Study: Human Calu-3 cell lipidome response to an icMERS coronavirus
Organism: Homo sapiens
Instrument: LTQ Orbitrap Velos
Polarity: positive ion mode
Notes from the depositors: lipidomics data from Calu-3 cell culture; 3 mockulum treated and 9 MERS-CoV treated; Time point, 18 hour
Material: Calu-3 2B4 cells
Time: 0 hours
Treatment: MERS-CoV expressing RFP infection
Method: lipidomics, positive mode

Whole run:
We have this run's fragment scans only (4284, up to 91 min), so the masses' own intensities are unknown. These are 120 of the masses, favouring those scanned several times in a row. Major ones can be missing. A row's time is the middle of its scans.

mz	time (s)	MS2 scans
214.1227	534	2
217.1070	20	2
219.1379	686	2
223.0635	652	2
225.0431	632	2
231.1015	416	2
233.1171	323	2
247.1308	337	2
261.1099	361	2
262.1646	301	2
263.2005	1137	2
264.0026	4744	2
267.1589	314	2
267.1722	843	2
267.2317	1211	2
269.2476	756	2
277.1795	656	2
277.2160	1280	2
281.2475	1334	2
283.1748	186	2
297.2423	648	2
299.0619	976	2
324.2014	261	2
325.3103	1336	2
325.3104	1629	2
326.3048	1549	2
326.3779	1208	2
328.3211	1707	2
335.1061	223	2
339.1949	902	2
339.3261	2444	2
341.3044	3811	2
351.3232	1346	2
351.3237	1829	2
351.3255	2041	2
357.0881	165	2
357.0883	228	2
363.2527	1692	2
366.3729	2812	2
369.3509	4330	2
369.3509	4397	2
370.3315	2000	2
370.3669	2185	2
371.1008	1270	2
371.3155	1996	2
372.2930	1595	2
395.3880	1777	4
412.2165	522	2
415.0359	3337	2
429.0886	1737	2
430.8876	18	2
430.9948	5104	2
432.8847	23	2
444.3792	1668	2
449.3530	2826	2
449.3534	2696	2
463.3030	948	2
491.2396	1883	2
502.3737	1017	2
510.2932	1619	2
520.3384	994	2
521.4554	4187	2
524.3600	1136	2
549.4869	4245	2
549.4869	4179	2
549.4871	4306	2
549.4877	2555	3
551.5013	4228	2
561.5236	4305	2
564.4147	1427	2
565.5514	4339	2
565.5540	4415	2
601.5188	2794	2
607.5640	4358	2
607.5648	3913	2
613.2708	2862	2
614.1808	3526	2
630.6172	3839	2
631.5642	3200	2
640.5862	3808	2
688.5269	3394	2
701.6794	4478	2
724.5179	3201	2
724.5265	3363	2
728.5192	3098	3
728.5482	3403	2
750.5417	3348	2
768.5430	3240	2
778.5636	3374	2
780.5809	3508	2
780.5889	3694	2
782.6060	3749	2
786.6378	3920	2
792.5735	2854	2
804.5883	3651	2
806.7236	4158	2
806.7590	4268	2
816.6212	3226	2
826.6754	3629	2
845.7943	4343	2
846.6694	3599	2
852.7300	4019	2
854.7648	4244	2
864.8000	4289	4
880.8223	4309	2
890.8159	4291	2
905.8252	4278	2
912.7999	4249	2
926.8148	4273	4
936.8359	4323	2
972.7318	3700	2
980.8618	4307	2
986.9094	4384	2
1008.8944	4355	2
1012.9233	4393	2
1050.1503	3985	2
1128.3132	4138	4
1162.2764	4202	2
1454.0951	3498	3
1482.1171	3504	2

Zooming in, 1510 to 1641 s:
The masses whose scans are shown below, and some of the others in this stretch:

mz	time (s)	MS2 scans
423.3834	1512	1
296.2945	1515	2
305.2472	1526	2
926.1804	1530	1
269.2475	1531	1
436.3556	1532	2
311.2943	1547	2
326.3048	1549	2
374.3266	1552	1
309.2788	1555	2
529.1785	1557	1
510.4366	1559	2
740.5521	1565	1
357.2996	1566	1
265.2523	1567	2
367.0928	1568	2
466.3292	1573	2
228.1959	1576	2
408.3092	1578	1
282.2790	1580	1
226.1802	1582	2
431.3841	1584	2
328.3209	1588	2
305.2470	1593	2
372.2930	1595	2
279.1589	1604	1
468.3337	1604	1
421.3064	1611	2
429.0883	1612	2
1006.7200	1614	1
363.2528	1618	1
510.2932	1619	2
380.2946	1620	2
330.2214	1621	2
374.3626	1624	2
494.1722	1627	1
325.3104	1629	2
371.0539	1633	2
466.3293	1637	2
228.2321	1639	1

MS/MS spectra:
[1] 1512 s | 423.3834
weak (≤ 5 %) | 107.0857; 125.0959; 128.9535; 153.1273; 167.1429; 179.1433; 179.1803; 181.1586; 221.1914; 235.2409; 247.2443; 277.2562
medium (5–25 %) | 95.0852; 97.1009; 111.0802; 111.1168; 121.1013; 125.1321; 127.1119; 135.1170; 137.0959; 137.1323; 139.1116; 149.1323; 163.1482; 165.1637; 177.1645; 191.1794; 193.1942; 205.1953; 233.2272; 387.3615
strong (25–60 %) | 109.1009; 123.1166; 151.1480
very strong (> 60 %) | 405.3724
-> Composition C27H51O3+; not identified further.
Peaks: 405.3724 C27H49O2+ (loss of H2O) | 387.3615 C27H47O+ (loss of 2 H2O) | 233.2272 C17H29+ | 205.1953 C15H25+ | 193.1942 C14H25+ | 191.1794 C14H23+ | 179.1803 C13H23+ | 177.1645 C13H21+ | 165.1637 C12H21+ | 163.1482 C12H19+ | 151.1480 C11H19+ | 149.1323 C11H17+ | 139.1116 C9H15O+ | 137.1323 C10H17+ | 137.0959 C9H13O+ | 135.1170 C10H15+ | 127.1119 C8H15O+ | 125.1321 C9H17+ | 123.1166 C9H15+ | 121.1013 C9H13+ | 111.1168 C8H15+ | 111.0802 C7H11O+ | 109.1009 C8H13+ | 97.1009 C7H13+ | 95.0852 C7H11+

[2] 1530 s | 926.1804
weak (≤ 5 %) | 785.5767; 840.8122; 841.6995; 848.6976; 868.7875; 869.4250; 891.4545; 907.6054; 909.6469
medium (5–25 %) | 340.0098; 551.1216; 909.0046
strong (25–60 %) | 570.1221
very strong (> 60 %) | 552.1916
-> Ion formula probably C28H47N7O20P3S+.

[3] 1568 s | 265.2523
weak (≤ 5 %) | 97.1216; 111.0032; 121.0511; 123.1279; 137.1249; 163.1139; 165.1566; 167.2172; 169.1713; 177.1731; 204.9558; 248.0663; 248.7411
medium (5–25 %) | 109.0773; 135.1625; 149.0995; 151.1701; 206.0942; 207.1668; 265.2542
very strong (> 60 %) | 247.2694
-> Ion formula probably C18H33O+. Another ion of the same compound would help confirm this. Some main peaks are unassigned, so the spectrum may be mixed.

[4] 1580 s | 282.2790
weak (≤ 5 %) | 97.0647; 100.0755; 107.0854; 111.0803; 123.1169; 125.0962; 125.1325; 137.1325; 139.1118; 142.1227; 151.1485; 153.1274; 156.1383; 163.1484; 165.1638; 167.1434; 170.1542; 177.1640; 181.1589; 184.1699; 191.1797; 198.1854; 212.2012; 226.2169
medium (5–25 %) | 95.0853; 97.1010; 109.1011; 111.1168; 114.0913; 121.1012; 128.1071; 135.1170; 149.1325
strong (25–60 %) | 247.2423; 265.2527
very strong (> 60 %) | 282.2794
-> A weak lead: FA 18:1 amide, C18H35NO, [M+H]+.
Peaks: 282.2794 C18H36NO+ (precursor) | 265.2527 C18H33O+ (loss of NH3) | 247.2423 C18H31+ (loss of H2O + NH3) | 226.2169 C14H28NO+ (loss of C4H8) | 212.2012 C13H26NO+ (loss of C5H10) | 198.1854 C12H24NO+ (loss of C6H12) | 184.1699 C11H22NO+ (loss of C7H14) | 181.1589 C12H21O+ | 170.1542 C10H20NO+ | 167.1434 C11H19O+ | 165.1638 C12H21+ | 156.1383 C9H18NO+ | 153.1274 C10H17O+ | 151.1485 C11H19+ | 149.1325 C11H17+ | 142.1227 C8H16NO+ | 139.1118 C9H15O+ | 137.1325 C10H17+ | 135.1170 C10H15+ | 128.1071 C7H14NO+ | 125.1325 C9H17+ | 125.0962 C8H13O+ | 123.1169 C9H15+ | 121.1012 C9H13+ | 114.0913 C6H12NO+ | 111.1168 C8H15+ | 111.0803 C7H11O+ | 109.1011 C8H13+ | 107.0854 C8H11+ | 100.0755 C5H10NO+ | 97.1010 C7H13+ | 97.0647 C6H9O+ | 95.0853 C7H11+

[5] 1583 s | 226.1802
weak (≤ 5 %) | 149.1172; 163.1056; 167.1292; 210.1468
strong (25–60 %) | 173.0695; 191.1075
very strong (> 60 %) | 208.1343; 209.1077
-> Composition C13H24NO2+; not identified further. A better scan would help confirm this. Some main peaks are unassigned, so the spectrum may be mixed.

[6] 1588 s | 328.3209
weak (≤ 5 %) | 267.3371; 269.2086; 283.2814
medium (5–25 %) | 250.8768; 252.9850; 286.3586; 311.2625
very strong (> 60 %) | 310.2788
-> Ion formula probably C20H42NO2+. Some main peaks are unassigned, so the spectrum may be mixed.

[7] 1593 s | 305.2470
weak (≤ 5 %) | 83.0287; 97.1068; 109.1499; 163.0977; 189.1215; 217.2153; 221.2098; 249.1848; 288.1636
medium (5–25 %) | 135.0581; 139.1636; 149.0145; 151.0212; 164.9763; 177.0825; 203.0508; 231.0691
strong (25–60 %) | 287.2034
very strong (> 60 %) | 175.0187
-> Composition C20H33O2+; not identified further. A better scan would help confirm this. Some main peaks are unassigned, so the spectrum may be mixed.

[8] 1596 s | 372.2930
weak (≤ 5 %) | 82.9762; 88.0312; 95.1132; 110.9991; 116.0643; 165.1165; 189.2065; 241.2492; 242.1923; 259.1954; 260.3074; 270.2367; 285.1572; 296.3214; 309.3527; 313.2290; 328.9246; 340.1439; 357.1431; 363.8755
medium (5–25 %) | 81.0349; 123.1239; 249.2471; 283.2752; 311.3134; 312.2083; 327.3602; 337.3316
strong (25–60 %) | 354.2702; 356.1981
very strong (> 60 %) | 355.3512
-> Composition C21H42NO2S+; not identified further. A better scan would help confirm this. Some main peaks are unassigned, so the spectrum may be mixed.

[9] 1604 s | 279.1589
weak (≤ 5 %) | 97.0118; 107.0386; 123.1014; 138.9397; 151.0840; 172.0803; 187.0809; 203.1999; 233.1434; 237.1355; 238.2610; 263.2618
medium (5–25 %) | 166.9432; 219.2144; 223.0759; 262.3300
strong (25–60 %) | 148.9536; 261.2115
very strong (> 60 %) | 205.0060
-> Composition C16H23O4+; not identified further. A better scan would help confirm this. Some main peaks are unassigned, so the spectrum may be mixed.

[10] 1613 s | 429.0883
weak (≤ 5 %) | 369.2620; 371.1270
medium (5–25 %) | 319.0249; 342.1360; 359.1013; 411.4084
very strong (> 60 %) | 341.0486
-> Likely siloxane background ion. A better scan would help confirm this.

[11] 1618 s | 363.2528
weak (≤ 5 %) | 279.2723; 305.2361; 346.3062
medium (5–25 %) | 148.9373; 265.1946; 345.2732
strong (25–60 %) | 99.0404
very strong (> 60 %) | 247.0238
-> Composition C22H35O4+; not identified further. A better scan would help confirm this. Some main peaks are unassigned, so the spectrum may be mixed.

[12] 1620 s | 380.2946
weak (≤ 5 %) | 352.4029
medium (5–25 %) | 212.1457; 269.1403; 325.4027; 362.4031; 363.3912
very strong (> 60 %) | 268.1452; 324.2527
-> Composition C26H38NO+; not identified further. A better scan would help confirm this.

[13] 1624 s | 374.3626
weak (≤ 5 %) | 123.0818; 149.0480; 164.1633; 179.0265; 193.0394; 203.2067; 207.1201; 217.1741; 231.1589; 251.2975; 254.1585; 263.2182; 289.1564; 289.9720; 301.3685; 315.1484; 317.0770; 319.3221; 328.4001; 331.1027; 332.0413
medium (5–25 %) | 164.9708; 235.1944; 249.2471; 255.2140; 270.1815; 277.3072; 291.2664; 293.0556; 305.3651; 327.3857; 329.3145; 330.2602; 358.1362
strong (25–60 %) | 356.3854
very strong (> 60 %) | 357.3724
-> Composition C22H48NO3+; not identified further. A better scan would help confirm this.

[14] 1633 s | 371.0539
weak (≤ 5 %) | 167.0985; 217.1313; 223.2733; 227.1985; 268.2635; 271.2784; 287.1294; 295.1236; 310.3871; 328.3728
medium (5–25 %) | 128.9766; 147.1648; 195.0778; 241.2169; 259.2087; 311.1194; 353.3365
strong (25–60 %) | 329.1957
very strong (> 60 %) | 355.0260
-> Likely metal adduct ion. A better scan would help confirm this.

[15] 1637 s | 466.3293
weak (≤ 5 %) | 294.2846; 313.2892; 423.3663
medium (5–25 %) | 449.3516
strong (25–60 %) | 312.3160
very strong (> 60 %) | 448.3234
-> Composition C23H49NO6P+; not identified further. A better scan would help confirm this.

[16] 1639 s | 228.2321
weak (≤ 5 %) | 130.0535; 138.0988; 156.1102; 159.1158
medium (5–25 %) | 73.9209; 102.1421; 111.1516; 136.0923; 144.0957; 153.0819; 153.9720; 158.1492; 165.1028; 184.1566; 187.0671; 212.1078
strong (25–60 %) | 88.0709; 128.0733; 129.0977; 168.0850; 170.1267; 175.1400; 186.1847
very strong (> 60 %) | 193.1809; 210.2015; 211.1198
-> Ion formula probably C14H30NO+. A better scan would help confirm this. Some main peaks are unassigned, so the spectrum may be mixed.

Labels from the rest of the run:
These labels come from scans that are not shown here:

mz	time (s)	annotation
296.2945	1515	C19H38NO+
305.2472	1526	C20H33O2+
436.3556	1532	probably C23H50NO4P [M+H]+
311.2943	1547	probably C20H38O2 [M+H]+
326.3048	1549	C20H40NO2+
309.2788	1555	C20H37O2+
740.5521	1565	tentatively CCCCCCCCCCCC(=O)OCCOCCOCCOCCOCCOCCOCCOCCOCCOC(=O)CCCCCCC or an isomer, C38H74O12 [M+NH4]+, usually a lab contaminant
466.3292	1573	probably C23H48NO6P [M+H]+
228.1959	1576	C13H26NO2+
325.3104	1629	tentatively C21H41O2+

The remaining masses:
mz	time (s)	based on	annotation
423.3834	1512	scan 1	C27H51O3+
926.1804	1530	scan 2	tentatively C28H47N7O20P3S+
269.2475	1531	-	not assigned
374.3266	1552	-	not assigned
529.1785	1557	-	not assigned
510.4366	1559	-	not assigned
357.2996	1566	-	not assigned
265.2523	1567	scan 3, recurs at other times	tentatively C18H33O+ (the spectrum may be mixed) (perhaps background, or a peak's tail)
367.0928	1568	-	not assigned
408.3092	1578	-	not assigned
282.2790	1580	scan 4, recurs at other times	tentatively FA 18:1 amide, C18H35NO [M+H]+, usually a lab contaminant (perhaps background, or a peak's tail)
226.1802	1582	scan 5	probably C13H24NO2+ (the spectrum may be mixed)
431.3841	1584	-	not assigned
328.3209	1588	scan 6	tentatively C20H42NO2+ (the spectrum may be mixed)
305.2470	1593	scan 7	probably C20H33O2+ (the spectrum may be mixed)
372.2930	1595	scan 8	probably C21H42NO2S+ (the spectrum may be mixed)
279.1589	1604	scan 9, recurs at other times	probably C16H23O4+ (the spectrum may be mixed) (perhaps background, or a peak's tail)
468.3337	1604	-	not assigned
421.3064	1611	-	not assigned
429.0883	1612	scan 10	probably a siloxane background ion
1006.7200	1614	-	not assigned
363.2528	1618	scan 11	probably C22H35O4+ (the spectrum may be mixed)
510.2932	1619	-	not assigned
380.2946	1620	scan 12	probably C26H38NO+
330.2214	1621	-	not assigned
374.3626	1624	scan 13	probably C22H48NO3+
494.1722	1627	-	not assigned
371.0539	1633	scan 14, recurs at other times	probably a metal adduct ion (perhaps background, or a peak's tail)
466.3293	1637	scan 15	probably C23H49NO6P+
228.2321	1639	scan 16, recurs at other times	tentatively C14H30NO+ (the spectrum may be mixed) (perhaps background, or a peak's tail)